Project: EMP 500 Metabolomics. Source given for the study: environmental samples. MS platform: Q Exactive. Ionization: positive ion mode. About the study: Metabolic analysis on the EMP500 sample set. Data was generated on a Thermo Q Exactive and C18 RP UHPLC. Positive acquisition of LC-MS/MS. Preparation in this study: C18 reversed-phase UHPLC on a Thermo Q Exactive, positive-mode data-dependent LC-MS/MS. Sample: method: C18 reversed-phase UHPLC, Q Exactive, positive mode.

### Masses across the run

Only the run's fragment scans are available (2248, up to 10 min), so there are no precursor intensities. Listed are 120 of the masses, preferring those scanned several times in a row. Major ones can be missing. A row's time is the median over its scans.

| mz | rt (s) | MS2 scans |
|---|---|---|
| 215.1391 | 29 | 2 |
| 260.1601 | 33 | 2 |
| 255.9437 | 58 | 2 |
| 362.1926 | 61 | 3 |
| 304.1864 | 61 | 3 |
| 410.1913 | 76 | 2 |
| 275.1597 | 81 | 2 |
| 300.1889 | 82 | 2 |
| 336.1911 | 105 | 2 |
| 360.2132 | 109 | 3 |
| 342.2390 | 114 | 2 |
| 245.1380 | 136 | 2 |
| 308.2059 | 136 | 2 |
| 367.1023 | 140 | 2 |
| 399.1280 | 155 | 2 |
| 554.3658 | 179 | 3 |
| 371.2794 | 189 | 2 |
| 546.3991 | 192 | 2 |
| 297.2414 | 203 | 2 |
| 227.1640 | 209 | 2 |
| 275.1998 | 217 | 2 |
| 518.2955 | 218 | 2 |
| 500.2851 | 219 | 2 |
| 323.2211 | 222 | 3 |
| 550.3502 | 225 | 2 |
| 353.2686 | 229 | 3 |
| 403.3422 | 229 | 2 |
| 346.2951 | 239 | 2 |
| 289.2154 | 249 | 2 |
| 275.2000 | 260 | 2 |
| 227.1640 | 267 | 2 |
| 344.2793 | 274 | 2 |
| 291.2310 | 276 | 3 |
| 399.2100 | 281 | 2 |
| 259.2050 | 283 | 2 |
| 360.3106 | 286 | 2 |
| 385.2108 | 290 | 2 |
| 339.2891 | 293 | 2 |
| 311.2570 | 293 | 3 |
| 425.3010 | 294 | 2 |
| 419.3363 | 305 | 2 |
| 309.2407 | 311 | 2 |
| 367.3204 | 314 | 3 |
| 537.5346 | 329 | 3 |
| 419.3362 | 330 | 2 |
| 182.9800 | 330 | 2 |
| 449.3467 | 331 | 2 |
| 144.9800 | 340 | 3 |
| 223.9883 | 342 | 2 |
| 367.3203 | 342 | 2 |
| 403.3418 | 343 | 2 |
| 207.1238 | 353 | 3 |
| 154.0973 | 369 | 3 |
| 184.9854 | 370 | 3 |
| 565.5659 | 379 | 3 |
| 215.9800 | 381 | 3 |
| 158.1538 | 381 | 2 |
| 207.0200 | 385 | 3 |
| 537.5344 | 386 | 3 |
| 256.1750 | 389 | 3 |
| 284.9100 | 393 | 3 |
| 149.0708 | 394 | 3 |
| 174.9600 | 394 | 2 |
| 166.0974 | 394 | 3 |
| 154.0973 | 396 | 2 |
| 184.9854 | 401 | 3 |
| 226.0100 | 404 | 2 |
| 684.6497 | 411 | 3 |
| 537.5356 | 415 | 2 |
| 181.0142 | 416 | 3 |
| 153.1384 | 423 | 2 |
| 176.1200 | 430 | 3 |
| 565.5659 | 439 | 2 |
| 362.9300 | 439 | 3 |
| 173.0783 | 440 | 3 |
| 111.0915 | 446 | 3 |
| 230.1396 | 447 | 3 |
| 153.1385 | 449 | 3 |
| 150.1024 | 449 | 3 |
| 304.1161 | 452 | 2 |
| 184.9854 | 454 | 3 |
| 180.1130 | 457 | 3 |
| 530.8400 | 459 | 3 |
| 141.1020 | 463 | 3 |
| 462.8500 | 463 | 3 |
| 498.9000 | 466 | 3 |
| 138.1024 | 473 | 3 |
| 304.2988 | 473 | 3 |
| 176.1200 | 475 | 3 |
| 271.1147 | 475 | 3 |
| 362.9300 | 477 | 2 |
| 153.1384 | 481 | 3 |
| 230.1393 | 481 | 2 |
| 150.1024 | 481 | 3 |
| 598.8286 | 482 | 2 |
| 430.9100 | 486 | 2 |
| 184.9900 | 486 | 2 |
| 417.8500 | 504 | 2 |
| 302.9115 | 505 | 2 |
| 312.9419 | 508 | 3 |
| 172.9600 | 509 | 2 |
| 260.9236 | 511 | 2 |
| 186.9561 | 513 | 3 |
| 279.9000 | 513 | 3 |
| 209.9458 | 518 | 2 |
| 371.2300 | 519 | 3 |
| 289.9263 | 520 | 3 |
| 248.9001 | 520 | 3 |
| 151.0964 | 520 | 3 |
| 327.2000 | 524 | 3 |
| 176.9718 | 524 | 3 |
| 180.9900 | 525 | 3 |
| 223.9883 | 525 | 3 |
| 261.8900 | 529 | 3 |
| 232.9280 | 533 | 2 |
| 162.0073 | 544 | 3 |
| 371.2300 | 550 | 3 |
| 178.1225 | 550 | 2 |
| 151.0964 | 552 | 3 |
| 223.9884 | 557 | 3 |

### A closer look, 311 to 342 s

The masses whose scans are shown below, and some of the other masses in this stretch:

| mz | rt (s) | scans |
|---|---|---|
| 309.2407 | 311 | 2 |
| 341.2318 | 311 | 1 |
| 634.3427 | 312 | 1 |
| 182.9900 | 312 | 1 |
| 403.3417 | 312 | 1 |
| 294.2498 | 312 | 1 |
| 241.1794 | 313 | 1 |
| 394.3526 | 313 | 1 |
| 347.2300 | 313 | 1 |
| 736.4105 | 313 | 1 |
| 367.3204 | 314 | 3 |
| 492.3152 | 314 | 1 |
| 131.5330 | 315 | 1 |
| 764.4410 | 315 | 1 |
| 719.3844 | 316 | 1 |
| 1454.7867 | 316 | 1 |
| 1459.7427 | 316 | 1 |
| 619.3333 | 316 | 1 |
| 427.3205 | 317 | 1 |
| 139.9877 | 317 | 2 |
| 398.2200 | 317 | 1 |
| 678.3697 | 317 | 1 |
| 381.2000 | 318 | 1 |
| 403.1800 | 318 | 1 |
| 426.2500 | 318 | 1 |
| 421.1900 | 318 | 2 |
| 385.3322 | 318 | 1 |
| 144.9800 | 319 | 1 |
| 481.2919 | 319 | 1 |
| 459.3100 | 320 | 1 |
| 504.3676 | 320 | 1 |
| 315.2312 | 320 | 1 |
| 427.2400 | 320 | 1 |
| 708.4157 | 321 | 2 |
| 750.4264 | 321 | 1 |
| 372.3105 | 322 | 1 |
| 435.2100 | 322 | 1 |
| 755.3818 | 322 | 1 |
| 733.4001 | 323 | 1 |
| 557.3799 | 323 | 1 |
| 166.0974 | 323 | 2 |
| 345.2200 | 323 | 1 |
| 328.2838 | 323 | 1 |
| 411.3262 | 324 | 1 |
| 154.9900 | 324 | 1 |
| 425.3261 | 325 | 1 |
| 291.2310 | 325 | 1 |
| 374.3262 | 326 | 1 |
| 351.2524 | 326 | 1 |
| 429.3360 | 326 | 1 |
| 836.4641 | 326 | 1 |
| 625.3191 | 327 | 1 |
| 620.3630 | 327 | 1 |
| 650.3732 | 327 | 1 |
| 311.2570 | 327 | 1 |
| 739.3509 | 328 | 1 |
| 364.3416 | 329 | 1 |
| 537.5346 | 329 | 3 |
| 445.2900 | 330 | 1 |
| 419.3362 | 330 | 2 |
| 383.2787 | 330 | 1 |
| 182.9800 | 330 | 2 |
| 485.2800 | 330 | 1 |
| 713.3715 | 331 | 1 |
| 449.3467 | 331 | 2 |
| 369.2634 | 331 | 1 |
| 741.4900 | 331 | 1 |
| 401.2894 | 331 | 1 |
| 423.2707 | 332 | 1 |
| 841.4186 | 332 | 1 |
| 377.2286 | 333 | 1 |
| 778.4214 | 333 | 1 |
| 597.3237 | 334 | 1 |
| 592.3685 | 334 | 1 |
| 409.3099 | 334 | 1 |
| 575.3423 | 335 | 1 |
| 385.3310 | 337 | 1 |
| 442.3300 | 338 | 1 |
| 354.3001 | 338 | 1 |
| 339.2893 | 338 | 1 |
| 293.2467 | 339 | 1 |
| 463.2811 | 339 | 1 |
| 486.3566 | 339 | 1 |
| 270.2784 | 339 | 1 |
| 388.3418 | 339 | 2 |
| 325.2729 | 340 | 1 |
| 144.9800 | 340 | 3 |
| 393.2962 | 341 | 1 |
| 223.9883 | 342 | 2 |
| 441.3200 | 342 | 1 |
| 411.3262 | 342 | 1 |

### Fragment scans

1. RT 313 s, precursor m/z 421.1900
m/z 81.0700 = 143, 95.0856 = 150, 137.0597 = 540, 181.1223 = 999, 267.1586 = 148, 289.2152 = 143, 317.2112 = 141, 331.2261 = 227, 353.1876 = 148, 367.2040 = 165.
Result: Formula candidates: C20H29N4O4S+, score 0.11. Low-mass fragments fit 95.0856 C7H11+, 81.0700 C6H9+.

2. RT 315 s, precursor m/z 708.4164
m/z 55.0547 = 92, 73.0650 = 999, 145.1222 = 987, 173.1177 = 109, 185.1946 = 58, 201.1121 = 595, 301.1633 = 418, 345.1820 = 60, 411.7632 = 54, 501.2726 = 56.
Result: Low-mass fragments fit 173.1177 C9H17O3+, 73.0650 C4H9O+, 55.0547 C4H7+.

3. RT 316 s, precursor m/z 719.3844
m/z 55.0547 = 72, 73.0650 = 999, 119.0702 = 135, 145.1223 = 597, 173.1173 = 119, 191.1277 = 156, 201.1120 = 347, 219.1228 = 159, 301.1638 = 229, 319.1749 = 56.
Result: Best ion formula, uncertain: C35H59O15+. Another ion of the same compound would help confirm this. (p = 0.86).
Fragment ions:
- 55.0547 = C4H7+
- 73.0650 = C4H9O+
- 119.0702 = C5H11O3+
- 145.1223 = C8H17O2+
- 173.1173 = C9H17O3+
- 191.1277 = C9H19O4+
- 201.1120 = C10H17O4+
- 219.1228 = C10H19O5+
- 301.1638 = C15H25O6+
- 319.1749 = C15H27O7+

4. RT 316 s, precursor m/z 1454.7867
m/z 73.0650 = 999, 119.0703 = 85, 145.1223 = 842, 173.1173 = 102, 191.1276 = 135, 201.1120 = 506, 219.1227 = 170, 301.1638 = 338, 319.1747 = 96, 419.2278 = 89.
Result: Ion C70H120NO30+, likely [2M+NH4]+ of C35H58O15; structure open. Another ion of the same compound would help confirm this. (p = 0.85).
Fragment ions:
- 73.0650 = C4H9O+
- 119.0703 = C5H11O3+
- 145.1223 = C8H17O2+
- 173.1173 = C9H17O3+
- 191.1276 = C9H19O4+
- 201.1120 = C10H17O4+
- 219.1227 = C10H19O5+
- 301.1638 = C15H25O6+
- 319.1747 = C15H27O7+
- 419.2278 = C20H35O9+

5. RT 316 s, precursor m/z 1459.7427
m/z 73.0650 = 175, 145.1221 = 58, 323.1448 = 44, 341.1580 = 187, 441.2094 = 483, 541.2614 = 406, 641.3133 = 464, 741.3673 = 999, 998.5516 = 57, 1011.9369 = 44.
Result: Appears at about the same time as scan 4, and the two masses fit one molecule, C35H58O15, as [2M+NH4]+ there and [2M+Na]+ here. That would make the ion C70H116NaO30+.

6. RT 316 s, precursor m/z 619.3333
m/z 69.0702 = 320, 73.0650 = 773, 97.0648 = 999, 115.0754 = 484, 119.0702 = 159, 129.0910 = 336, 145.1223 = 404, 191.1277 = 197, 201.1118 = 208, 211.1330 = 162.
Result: Formula candidates: C30H51O13+, score 0.33. Low-mass fragments fit 145.1223 C8H17O2+, 129.0910 C7H13O2+, 119.0702 C5H11O3+, 115.0754 C6H11O2+, 97.0648 C6H9O+, 73.0650 C4H9O+, 69.0702 C5H9+.

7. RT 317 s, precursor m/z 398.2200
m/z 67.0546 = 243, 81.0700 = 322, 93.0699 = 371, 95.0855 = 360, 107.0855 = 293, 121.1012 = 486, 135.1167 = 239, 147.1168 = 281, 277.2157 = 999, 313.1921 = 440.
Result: Low-mass fragments fit 147.1168 C11H15+, 135.1167 C10H15+, 121.1012 C9H13+, 107.0855 C8H11+, 95.0855 C7H11+, 93.0699 C7H9+, 81.0700 C6H9+, 67.0546 C5H7+.

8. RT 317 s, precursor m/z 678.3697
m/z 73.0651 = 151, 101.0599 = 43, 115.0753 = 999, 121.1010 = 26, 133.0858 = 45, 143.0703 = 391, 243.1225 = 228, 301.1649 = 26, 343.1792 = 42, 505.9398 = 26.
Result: Ion C32H56NO14+, likely [M+NH4]+ of C32H52O14; structure open. (p = 0.78).
Fragment ions:
- 73.0651 = C4H9O+
- 101.0599 = C5H9O2+
- 115.0753 = C6H11O2+
- 133.0858 = C6H13O3+
- 143.0703 = C7H11O3+
- 243.1225 = C12H19O5+
Possible structures for C32H52O14 [M+NH4]+ (probability):
- CC(=O)OC(C(=O)OC(C(=O)OC(C(=O)OC(C(=O)OC(C(=O)OC(C(=O)O)C(C)C)C(C)C)C(C)C)C(C)C)C(C)C)C(C)C (in silico): 0.10
- not listed: 0.90

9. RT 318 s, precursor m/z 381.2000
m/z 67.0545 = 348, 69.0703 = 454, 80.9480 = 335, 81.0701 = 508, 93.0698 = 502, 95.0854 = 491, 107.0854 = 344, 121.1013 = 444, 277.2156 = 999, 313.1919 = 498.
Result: Low-mass fragments fit 121.1013 C9H13+, 107.0854 C8H11+, 95.0854 C7H11+, 93.0698 C7H9+, 81.0701 C6H9+, 69.0703 C5H9+, 67.0545 C5H7+.

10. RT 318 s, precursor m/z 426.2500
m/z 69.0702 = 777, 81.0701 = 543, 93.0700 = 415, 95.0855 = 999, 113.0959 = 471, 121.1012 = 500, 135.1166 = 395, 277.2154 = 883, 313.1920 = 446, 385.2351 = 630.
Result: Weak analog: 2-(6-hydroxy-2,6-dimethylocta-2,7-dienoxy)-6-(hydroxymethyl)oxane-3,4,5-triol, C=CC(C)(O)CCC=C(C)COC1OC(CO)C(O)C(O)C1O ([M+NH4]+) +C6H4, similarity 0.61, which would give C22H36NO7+. Low-mass fragments fit 135.1166 C10H15+, 121.1012 C9H13+, 95.0855 C7H11+, 93.0700 C7H9+, 81.0701 C6H9+, 69.0702 C5H9+.

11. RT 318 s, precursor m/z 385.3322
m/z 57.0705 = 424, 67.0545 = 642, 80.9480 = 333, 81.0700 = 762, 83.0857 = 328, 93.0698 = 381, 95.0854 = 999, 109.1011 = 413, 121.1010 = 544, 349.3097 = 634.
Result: Ion C23H45O4+, likely [M+H]+ of C23H44O4; structure open. (p = 0.75).
Fragment ions:
- 57.0705 = C4H9+
- 67.0545 = C5H7+
- 81.0700 = C6H9+
- 83.0857 = C6H11+
- 93.0698 = C7H9+
- 95.0854 = C7H11+
- 109.1011 = C8H13+
- 121.1010 = C9H13+
- 349.3097 = C23H41O2+ loss of 2 H2O

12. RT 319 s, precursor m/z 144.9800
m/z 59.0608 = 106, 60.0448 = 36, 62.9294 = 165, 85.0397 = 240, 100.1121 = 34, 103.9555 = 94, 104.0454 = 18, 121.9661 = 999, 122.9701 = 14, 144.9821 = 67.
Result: Reads as inorganic or metal-containing ion. A better scan would help confirm this. (p = 0.78)

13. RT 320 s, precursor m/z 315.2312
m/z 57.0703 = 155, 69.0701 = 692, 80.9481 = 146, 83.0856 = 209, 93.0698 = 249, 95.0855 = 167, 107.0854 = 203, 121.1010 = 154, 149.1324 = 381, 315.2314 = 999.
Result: Composition C21H31O2+; not identified further. (p = 1.00).
Fragment ions:
- 57.0703 = C4H9+
- 69.0701 = C5H9+
- 83.0856 = C6H11+
- 93.0698 = C7H9+
- 95.0855 = C7H11+
- 107.0854 = C8H11+
- 121.1010 = C9H13+
- 149.1324 = C11H17+
- 315.2314 = C21H31O2+ precursor

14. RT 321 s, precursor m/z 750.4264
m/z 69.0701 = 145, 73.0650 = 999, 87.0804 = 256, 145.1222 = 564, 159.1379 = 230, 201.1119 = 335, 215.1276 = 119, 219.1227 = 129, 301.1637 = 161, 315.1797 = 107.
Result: Formula candidates: C36H64NO15+, score 0.55. If right, neutral C36H60O15, [M+NH4]+. Assuming C36H64NO15+: fragment formulas: 315.1797 C16H27O6+, 301.1637 C15H25O6+, 219.1227 C10H19O5+, 215.1276 C11H19O4+, 201.1119 C10H17O4+, 159.1379 C9H19O2+, 145.1222 C8H17O2+, 87.0804 C5H11O+, 73.0650 C4H9O+, 69.0701 C5H9+.

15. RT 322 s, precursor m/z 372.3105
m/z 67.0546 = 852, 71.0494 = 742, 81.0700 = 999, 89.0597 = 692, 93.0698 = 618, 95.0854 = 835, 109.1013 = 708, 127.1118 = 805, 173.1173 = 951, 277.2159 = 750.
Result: Ion C21H42NO4+, likely [M+NH4]+ of C21H38O4; structure open. (p = 0.75).
Fragment ions:
- 67.0546 = C5H7+
- 71.0494 = C4H7O+
- 81.0700 = C6H9+
- 93.0698 = C7H9+
- 95.0854 = C7H11+
- 109.1013 = C8H13+
- 127.1118 = C8H15O+
- 173.1173 = C9H17O3+
- 277.2159 = C18H29O2+

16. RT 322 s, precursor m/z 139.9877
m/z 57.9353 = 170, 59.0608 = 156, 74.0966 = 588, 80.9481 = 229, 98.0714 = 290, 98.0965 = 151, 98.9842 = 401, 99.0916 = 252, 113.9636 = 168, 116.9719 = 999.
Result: Reads as inorganic or metal-containing ion. A better scan would help confirm this. (p = 0.78)

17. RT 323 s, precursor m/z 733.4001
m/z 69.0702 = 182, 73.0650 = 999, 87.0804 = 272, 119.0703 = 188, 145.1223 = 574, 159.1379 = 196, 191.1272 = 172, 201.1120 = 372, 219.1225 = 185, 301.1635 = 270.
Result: Best ion formula, uncertain: C36H61O15+. (p = 0.58).
Fragment ions:
- 69.0702 = C5H9+
- 73.0650 = C4H9O+
- 87.0804 = C5H11O+
- 119.0703 = C5H11O3+
- 145.1223 = C8H17O2+
- 159.1379 = C9H19O2+
- 191.1272 = C9H19O4+
- 201.1120 = C10H17O4+
- 219.1225 = C10H19O5+
- 301.1635 = C15H25O6+

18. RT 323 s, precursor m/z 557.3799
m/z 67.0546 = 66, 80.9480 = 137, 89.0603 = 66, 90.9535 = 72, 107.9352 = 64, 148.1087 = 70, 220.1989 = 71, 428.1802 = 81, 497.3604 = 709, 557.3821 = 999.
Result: Composition C32H54NaO6+; not identified further. (p = 0.94).
Fragment ions:
- 67.0546 = C5H7+
- 497.3604 = C30H50NaO4+ loss of C2H4O2
- 557.3821 = C32H54NaO6+ precursor
Possible structures for C32H54O6 [M+Na]+ (probability):
- CC(=O)OC1CC2C3(C)CCC(O)C(C)(C)C3CCC2(C)C2(C)CCC(O)(C3(C)CCC(C(C)(C)O)O3)C12: 0.08
- CC(=O)OC1CC2C(C)(CCC(O)C2(C)C)C2=CCC3(C)C(C(C)CC(O)C(O)C(C)(C)O)CCC3(C)C21: 0.05
- not listed: 0.87

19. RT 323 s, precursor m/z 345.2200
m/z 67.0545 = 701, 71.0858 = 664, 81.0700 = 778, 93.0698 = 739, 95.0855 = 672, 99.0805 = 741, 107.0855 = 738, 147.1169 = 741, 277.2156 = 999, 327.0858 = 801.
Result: Low-mass fragments fit 147.1169 C11H15+, 107.0855 C8H11+, 99.0805 C6H11O+, 95.0855 C7H11+, 93.0698 C7H9+, 81.0700 C6H9+, 71.0858 C5H11+, 67.0545 C5H7+.

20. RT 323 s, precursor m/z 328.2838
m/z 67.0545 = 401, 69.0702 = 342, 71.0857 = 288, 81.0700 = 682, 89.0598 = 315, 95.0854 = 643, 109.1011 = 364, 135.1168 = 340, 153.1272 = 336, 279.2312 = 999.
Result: Ion C19H38NO3+, likely [M+NH4]+ of C19H34O3; structure open. (p = 0.88).
Fragment ions:
- 67.0545 = C5H7+
- 69.0702 = C5H9+
- 71.0857 = C5H11+
- 81.0700 = C6H9+
- 95.0854 = C7H11+
- 109.1011 = C8H13+
- 135.1168 = C10H15+
- 153.1272 = C10H17O+
- 279.2312 = C18H31O2+

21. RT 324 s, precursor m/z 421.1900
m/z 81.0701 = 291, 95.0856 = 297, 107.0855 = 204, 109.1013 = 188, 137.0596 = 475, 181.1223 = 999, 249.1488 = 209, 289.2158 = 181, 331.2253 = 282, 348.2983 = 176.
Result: Formula candidates: C20H29N4O4S+, score 0.26. Low-mass fragments fit 109.1013 C8H13+, 107.0855 C8H11+, 95.0856 C7H11+, 81.0701 C6H9+.

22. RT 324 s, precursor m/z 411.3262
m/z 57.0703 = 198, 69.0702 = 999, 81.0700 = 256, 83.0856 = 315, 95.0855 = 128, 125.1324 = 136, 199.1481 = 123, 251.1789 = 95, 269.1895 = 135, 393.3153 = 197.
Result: Composition C28H43O2+; not identified further. (p = 1.00).
Fragment ions:
- 57.0703 = C4H9+
- 69.0702 = C5H9+
- 81.0700 = C6H9+
- 83.0856 = C6H11+
- 95.0855 = C7H11+
- 125.1324 = C9H17+
- 199.1481 = C15H19+
- 251.1789 = C19H23+
- 269.1895 = C19H25O+
- 393.3153 = C28H41O+ loss of H2O

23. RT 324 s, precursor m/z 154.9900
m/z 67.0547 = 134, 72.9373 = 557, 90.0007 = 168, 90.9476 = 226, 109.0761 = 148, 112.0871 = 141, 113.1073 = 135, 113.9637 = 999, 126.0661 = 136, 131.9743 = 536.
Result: Reads as inorganic or metal-containing ion. (p = 0.80)

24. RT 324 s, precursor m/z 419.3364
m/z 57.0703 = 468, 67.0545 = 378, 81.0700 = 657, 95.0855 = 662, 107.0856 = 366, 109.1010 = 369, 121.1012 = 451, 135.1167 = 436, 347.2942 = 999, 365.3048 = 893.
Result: Formula candidates: C23H47O6+, score 0.86. If right, neutral C23H46O6, [M+H]+. Assuming C23H47O6+: fragments: 365.3048 C23H41O3+, 347.2942 C23H39O2+, 135.1167 C10H15+, 121.1012 C9H13+, 109.1010 C8H13+, 107.0856 C8H11+, 95.0855 C7H11+, 81.0700 C6H9+, 67.0545 C5H7+, 57.0703 C4H9+. Neutral losses: 3 H2O to 365.3048.

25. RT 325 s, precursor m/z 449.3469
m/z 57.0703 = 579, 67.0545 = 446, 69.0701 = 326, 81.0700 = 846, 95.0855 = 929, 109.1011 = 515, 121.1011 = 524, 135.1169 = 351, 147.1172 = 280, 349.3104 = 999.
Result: Formula candidates: C24H49O7+, score 0.85. If right, neutral C24H48O7, [M+H]+. Assuming C24H49O7+: fragments: 349.3104 C23H41O2+, 147.1172 C11H15+, 135.1169 C10H15+, 121.1011 C9H13+, 109.1011 C8H13+, 95.0855 C7H11+, 81.0700 C6H9+, 69.0701 C5H9+, 67.0545 C5H7+, 57.0703 C4H9+.

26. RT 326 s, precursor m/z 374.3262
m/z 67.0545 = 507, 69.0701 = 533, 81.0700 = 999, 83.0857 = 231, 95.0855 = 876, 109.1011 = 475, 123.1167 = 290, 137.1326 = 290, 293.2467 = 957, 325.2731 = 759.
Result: Ion C21H44NO4+, likely [M+NH4]+ of C21H40O4; structure open. (p = 0.99). Likely class: Fatty Acyls.
Fragment ions:
- 67.0545 = C5H7+
- 69.0701 = C5H9+
- 81.0700 = C6H9+
- 83.0857 = C6H11+
- 95.0855 = C7H11+
- 109.1011 = C8H13+
- 123.1167 = C9H15+
- 137.1326 = C10H17+
- 293.2467 = C19H33O2+
- 325.2731 = C20H37O3+

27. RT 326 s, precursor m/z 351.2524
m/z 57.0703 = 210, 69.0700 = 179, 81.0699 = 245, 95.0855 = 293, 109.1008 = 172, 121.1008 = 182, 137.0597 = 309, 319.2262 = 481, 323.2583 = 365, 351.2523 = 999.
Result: Composition C21H35O4+; not identified further. (p = 1.00).
Fragment ions:
- 57.0703 = C4H9+
- 69.0700 = C5H9+
- 81.0699 = C6H9+
- 95.0855 = C7H11+
- 109.1008 = C8H13+
- 121.1008 = C9H13+
- 137.0597 = C8H9O2+
- 319.2262 = C20H31O3+ loss of CH4O
- 323.2583 = C20H35O3+ loss of CO
- 351.2523 = C21H35O4+ precursor

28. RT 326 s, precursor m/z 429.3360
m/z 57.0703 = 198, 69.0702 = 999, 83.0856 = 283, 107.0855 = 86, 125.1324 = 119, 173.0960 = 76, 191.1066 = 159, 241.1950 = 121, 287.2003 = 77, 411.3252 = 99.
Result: [M+H]+ of C28H44O3; best candidate, uncertain: Ergosterol peroxide, CC(C)C(C)C=CC(C)C1CCC2C1(C)CCC1C23C=CC2(CC(O)CCC12C)OO3. (p = 0.68).
Fragment ions:
- 57.0703 = C4H9+
- 69.0702 = C5H9+
- 83.0856 = C6H11+
- 107.0855 = C8H11+
- 125.1324 = C9H17+
- 173.0960 = C12H13O+
- 191.1066 = C12H15O2+
- 241.1950 = C18H25+
- 287.2003 = C19H27O2+
- 411.3252 = C28H43O2+ loss of H2O
Possible structures for C28H44O3 [M+H]+ (probability):
- Ergosterol peroxide, CC(C)C(C)C=CC(C)C1CCC2C1(C)CCC1C23C=CC2(CC(O)CCC12C)OO3: 0.68
- 3beta,5alpha-dihydroxyergosta-7,22-dien-6-one, CC(C)C(C)C=CC(C)C1CCC2C3=CC(=O)C4(O)CC(O)CCC4(C)C3CCC21C: 0.08
- CC(C)C(C)C=CC(C)C1CCC2C3C4=CC5(CC(O)CCC5(C)C3CCC12C)OO4: 0.06
- CC1=C(C2C=C3C(CCC4(C)C3CCC4C(C)C=CC(C)C(C)C)OO2)CC(O)CC1: 0.04
- not listed: 0.14

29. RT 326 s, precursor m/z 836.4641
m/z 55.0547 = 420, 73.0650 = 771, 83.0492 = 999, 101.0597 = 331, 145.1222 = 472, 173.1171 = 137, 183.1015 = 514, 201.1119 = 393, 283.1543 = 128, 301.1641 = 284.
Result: Low-mass fragments fit 101.0597 C5H9O2+, 83.0492 C5H7O+, 73.0650 C4H9O+, 55.0547 C4H7+.

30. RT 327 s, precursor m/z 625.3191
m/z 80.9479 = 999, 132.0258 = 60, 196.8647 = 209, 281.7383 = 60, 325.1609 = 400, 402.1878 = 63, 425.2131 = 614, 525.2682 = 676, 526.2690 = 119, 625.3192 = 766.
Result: Best ion formula, uncertain: C30H50NaO12+. Another ion of the same compound would help confirm this. (p = 0.79).
Fragment ions:
- 325.1609 = C15H26NaO6+
- 425.2131 = C20H34NaO8+
- 625.3192 = C30H50NaO12+ precursor

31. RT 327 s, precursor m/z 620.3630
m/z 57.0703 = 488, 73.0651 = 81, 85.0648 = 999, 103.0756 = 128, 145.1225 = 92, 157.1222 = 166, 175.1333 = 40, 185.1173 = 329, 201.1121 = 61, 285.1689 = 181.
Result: Ion C30H54NO12+, likely [M+NH4]+ of C30H50O12; structure open. (p = 0.71).
Fragment ions:
- 57.0703 = C4H9+
- 73.0651 = C4H9O+
- 85.0648 = C5H9O+
- 103.0756 = C5H11O2+
- 145.1225 = C8H17O2+
- 157.1222 = C9H17O2+
- 185.1173 = C10H17O3+
- 201.1121 = C10H17O4+
- 285.1689 = C15H25O5+

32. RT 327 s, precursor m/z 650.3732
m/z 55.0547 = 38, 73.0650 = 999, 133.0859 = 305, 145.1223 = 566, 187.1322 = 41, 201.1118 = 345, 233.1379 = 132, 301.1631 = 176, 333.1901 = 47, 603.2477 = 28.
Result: Likely COC(=O)C(OC(=O)C(OC(=O)C(OC(=O)C(OC(=O)C(OC(=O)C(O)C(C)C)C(C)C)C(C)C)C(C)C)C(C)C)C(C)C (C31H52O13, [M+NH4]+). (p = 0.80).
Fragment ions:
- 73.0650 = C4H9O+
- 133.0859 = C6H13O3+
- 145.1223 = C8H17O2+
- 187.1322 = C10H19O3+
- 201.1118 = C10H17O4+
- 233.1379 = C11H21O5+
- 301.1631 = C15H25O6+
- 333.1901 = C16H29O7+
Possible structures for C31H52O13 [M+NH4]+ (probability):
- COC(=O)C(OC(=O)C(OC(=O)C(OC(=O)C(OC(=O)C(OC(=O)C(O)C(C)C)C(C)C)C(C)C)C(C)C)C(C)C)C(C)C: 0.80
- not listed: 0.20

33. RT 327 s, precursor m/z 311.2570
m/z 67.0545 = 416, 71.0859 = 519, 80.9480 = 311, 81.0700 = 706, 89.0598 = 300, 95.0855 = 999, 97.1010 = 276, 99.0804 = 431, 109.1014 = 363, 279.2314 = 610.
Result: Appears at about the same time as scan 20, and the two masses fit one molecule, C19H34O3, as [M+NH4]+ there and [M+H]+ here. Tentatively the lipid FA 18:2;O methyl ester (C19H34O3, [M+H]+). (p = 0.64).
Fragment ions:
- 67.0545 = C5H7+
- 71.0859 = C5H11+
- 81.0700 = C6H9+
- 95.0855 = C7H11+
- 97.1010 = C7H13+
- 99.0804 = C6H11O+
- 109.1014 = C8H13+
- 279.2314 = C18H31O2+ loss of CH4O

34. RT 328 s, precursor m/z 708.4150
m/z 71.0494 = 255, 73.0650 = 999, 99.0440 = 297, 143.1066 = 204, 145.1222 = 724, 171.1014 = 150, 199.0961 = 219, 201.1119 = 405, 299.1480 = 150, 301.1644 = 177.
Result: Formula candidates: C34H62NO14+, score 0.42. Low-mass fragments fit 143.1066 C8H15O2+, 73.0650 C4H9O+, 71.0494 C4H7O+.

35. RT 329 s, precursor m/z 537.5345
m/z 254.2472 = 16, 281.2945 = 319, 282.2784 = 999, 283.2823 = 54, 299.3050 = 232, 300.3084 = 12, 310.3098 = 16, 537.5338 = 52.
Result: [M+H]+ of C34H68N2O2; a weak lead is N-[2-(hexadecanoylamino)ethyl]hexadecanamide, CCCCCCCCCCCCCCCC(=O)NCCNC(=O)CCCCCCCCCCCCCCC or something close to it. (p = 0.68).
Fragment ions:
- 281.2945 = C18H37N2+
- 282.2784 = C18H36NO+
- 299.3050 = C18H39N2O+
- 537.5338 = C34H69N2O2+ precursor

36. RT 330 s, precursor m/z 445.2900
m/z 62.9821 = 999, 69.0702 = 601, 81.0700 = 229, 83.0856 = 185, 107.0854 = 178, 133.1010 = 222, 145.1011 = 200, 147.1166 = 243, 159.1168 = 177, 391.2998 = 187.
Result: Low-mass fragments fit 159.1168 C12H15+, 147.1166 C11H15+, 145.1011 C11H13+, 133.1010 C10H13+, 107.0854 C8H11+, 83.0856 C6H11+, 81.0700 C6H9+, 69.0702 C5H9+.

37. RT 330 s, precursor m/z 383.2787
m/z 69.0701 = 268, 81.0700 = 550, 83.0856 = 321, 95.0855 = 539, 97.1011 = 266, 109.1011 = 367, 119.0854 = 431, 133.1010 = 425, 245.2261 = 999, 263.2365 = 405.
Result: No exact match. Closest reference: Neodihydroprotolichesterinic acid, CC1C(=O)OC(CCCCCCCCCC(C)(C)C)C1C(=O)O ([M+H]+ 327.2530), shifted by +56.0262 (+C3H4O). So [M+H]+ of C22H38O5. The formula is firmer than the structure.
Fragment ions:
- 69.0701 = C5H9+
- 81.0700 = C6H9+
- 83.0856 = C6H11+
- 95.0855 = C7H11+
- 97.1011 = C7H13+
- 109.1011 = C8H13+
- 119.0854 = C9H11+
- 133.1010 = C10H13+
- 245.2261 = C18H29+
- 263.2365 = C18H31O+

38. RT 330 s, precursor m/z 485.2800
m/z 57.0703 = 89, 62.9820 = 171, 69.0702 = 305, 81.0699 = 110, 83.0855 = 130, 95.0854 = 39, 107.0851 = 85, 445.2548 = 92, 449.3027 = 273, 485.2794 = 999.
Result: Neutral losses: HCl to 449.3027. Low-mass fragments fit 107.0851 C8H11+, 95.0854 C7H11+, 83.0855 C6H11+, 81.0699 C6H9+, 69.0702 C5H9+, 57.0703 C4H9+.

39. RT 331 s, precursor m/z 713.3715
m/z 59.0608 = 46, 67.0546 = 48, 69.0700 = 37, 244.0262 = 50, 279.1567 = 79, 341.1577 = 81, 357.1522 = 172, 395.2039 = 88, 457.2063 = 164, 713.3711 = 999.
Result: Best ion formula, uncertain: C36H57O14+. A better scan would help confirm this.

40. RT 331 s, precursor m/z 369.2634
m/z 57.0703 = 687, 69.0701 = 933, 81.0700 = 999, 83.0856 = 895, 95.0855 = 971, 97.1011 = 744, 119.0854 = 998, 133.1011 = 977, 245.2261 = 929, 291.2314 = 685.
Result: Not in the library, but it fragments like Rangiformic acid (CCCCCCCCCCCCCCC(C(=O)OC)C(CC(=O)O)C(=O)O) offset by -18.0106 = -H2O. Ion formula C21H37O5+. Likely change: water lost: an anhydro form, or an in-source dehydration ion of the same compound. The formula is firmer than the structure.
Fragment ions:
- 57.0703 = C4H9+
- 69.0701 = C5H9+
- 81.0700 = C6H9+
- 83.0856 = C6H11+
- 95.0855 = C7H11+
- 97.1011 = C7H13+
- 119.0854 = C9H11+
- 133.1011 = C10H13+
- 245.2261 = C18H29+
- 291.2314 = C19H31O2+ loss of C2H6O3

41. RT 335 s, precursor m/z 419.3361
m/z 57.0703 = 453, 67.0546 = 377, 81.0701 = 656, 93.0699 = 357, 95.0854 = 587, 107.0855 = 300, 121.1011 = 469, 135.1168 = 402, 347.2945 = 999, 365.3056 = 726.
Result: Ion C23H47O6+, likely [M+H]+ of C23H46O6; structure open. (p = 0.95).
Fragment ions:
- 57.0703 = C4H9+
- 67.0546 = C5H7+
- 81.0701 = C6H9+
- 93.0699 = C7H9+
- 95.0854 = C7H11+
- 107.0855 = C8H11+
- 121.1011 = C9H13+
- 135.1168 = C10H15+
- 347.2945 = C23H39O2+
- 365.3056 = C23H41O3+ loss of 3 H2O
Possible structures for C23H46O6 [M+H]+ (probability):
- 9,10,12,13-tetrahydroxytricosanoic acid, CCCCCCCCCCC(O)C(O)CC(O)C(O)CCCCCCCC(=O)O: 0.11
- CCCCCCCC(O)C(O)CCC(O)C(O)CCCCCCCCCC(=O)O (in silico): 0.07
- not listed: 0.82

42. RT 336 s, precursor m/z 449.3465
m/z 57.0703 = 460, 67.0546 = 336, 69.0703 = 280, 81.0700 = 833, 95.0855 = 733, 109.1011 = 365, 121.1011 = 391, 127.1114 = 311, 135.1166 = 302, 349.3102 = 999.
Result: Formula candidates: C24H49O7+, score 0.81. If right, neutral C24H48O7, [M+H]+. Assuming C24H49O7+: fragment formulas: 349.3102 C23H41O2+, 135.1166 C10H15+, 127.1114 C8H15O+, 121.1011 C9H13+, 109.1011 C8H13+, 95.0855 C7H11+, 81.0700 C6H9+, 69.0703 C5H9+, 67.0546 C5H7+, 57.0703 C4H9+.

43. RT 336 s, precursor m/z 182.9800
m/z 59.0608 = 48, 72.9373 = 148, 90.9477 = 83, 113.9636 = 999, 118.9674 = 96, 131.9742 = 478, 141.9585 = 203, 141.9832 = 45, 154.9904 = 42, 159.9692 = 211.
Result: Reads as inorganic or metal-containing ion. (p = 0.80)

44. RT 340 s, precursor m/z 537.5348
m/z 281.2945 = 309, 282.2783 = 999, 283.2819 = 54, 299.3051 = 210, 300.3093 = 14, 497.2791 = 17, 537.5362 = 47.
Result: [M+H]+ of C34H68N2O2; a weak lead is N-[2-(hexadecanoylamino)ethyl]hexadecanamide, CCCCCCCCCCCCCCCC(=O)NCCNC(=O)CCCCCCCCCCCCCCC or something close to it. (p = 0.68).
Fragment ions:
- 281.2945 = C18H37N2+
- 282.2783 = C18H36NO+
- 299.3051 = C18H39N2O+
- 537.5362 = C34H69N2O2+ precursor

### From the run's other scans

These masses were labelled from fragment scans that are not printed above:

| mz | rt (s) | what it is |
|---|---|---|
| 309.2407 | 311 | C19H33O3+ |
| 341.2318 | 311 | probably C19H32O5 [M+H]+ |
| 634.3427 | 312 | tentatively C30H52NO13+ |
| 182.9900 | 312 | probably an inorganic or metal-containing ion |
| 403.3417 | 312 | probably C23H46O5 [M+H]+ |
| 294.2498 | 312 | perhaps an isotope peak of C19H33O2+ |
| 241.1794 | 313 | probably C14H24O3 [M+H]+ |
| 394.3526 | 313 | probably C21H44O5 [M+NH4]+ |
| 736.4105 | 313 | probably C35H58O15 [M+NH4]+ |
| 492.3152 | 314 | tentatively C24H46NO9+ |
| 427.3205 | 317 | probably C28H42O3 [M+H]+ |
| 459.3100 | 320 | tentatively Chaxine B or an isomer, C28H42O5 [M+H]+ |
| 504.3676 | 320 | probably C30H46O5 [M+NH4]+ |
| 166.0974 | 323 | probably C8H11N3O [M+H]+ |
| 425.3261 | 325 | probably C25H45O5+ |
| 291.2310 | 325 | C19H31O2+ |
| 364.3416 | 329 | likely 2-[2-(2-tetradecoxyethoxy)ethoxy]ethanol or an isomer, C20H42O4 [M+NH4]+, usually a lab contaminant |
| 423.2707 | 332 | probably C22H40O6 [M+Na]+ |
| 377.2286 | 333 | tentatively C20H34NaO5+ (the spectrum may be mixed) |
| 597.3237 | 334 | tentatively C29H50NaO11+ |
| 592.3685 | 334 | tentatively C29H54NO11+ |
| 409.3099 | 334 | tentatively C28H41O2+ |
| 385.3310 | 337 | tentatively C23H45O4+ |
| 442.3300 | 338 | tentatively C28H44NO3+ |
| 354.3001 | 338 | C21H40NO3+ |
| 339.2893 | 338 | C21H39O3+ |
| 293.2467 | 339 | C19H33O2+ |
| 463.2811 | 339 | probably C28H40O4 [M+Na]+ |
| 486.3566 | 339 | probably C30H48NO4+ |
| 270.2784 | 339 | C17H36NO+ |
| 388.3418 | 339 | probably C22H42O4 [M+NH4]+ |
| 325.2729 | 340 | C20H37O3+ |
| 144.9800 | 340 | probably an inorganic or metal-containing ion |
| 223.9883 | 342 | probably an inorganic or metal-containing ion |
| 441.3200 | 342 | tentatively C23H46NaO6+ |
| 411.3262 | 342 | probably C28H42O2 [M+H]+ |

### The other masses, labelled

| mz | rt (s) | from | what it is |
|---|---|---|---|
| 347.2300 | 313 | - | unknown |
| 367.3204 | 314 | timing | probably [M+H-H2O]+ of the molecule that gives 385.3322 (C23H44O4) |
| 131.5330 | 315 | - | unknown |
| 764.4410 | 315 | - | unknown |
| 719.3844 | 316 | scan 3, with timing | probably [M+H]+ of the molecule that gives 736.4105 (C35H58O15) |
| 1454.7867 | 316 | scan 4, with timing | probably [2M+NH4]+ of the molecule that gives 736.4105 (C35H58O15) |
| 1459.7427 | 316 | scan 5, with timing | probably [2M+Na]+ of the molecule that gives 736.4105 (C35H58O15) |
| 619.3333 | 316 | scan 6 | unknown |
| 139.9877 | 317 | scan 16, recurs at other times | probably an inorganic or metal-containing ion (perhaps background, or a peak's tail) |
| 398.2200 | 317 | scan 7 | unknown |
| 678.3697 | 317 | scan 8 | probably C32H52O14 [M+NH4]+ |
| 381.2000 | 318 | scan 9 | unknown |
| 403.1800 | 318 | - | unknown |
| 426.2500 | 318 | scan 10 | unknown |
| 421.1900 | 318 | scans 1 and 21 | unknown |
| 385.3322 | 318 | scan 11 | probably C23H44O4 [M+H]+ |
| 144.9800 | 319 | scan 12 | probably an inorganic or metal-containing ion |
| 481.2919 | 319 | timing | probably [M+Na]+ of the molecule that gives 459.3100 (tentatively Chaxine B or an isomer) |
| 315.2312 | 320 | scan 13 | C21H31O2+ |
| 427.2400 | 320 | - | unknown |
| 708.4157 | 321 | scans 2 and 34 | unknown |
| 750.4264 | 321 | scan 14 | unknown |
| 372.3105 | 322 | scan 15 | probably C21H38O4 [M+NH4]+ |
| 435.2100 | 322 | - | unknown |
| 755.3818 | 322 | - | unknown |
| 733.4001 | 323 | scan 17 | tentatively C36H61O15+ |
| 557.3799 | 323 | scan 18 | C32H54NaO6+ |
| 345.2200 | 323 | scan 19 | unknown |
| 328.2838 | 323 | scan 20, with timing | probably [M+NH4]+ of the molecule that gives 311.2570 (tentatively FA 18:2;O methyl ester) |
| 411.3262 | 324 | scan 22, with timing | probably [M+H-H2O]+ of the molecule that gives 429.3360 (tentatively Ergosterol peroxide) |
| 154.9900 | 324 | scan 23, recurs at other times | probably an inorganic or metal-containing ion (perhaps background, or a peak's tail) |
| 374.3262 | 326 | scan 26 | probably C21H40O4 [M+NH4]+ |
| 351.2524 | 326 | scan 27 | C21H35O4+ |
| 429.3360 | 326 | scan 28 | tentatively Ergosterol peroxide, C28H44O3 [M+H]+ |
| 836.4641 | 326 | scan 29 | unknown |
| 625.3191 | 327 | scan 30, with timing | probably [M+Na]+ of the molecule that gives 620.3630 (C30H50O12) |
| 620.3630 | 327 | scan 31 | probably C30H50O12 [M+NH4]+ |
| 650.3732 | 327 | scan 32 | likely COC(=O)C(OC(=O)C(OC(=O)C(OC(=O)C(OC(=O)C(OC(=O)C(O)C(C)C)C(C)C)C(C)C)C(C)C)C(C)C)C(C)C, C31H52O13 [M+NH4]+ |
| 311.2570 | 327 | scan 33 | tentatively FA 18:2;O methyl ester, C19H34O3 [M+H]+ |
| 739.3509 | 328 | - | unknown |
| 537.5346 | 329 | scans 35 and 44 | tentatively N-[2-(hexadecanoylamino)ethyl]hexadecanamide or an isomer, C34H68N2O2 [M+H]+, usually a lab contaminant |
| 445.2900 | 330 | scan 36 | unknown |
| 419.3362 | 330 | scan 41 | probably C23H46O6 [M+H]+ |
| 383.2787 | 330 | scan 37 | probably C22H38O5 [M+H]+ |
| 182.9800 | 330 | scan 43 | probably an inorganic or metal-containing ion |
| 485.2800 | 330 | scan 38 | unknown |
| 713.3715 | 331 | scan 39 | tentatively C36H57O14+ |
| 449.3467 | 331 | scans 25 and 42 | unknown |
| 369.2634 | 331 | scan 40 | C21H37O5+ |
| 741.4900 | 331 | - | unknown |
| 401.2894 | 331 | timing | probably [M+H]+ of the molecule that gives 423.2707 (C22H40O6) |
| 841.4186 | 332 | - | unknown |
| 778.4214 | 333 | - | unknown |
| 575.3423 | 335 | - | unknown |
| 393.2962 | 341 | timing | probably [M+Na]+ of the molecule that gives 388.3418 (C22H42O4) |

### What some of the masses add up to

- At 313 s, 4 masses probably come from one molecule, C35H58O15: 736.4105 [M+NH4]+, 719.3844 [M+H]+, 1459.7427 [2M+Na]+ and 1454.7867 [2M+NH4]+.
- At 318 s, 2 masses probably come from one molecule, C23H44O4: 385.3322 [M+H]+ and 367.3204 [M+H-H2O]+.
- At 320 s, 2 masses probably come from one molecule, tentatively Chaxine B or an isomer (C28H42O5): 459.3100 [M+H]+ and 481.2919 [M+Na]+.
- At 326 s, 2 masses probably come from one molecule, tentatively Ergosterol peroxide (C28H44O3): 429.3360 [M+H]+ and 411.3262 [M+H-H2O]+.
- At 327 s, 2 masses probably come from one molecule, C30H50O12: 620.3630 [M+NH4]+ and 625.3191 [M+Na]+.
- At 327 s, 2 masses probably come from one molecule, tentatively FA 18:2;O methyl ester (C19H34O3): 311.2570 [M+H]+ and 328.2838 [M+NH4]+.
- At 332 s, 2 masses probably come from one molecule, C22H40O6: 423.2707 [M+Na]+ and 401.2894 [M+H]+.
- At 339 s, 2 masses probably come from one molecule, C22H42O4: 388.3418 [M+NH4]+ and 393.2962 [M+Na]+.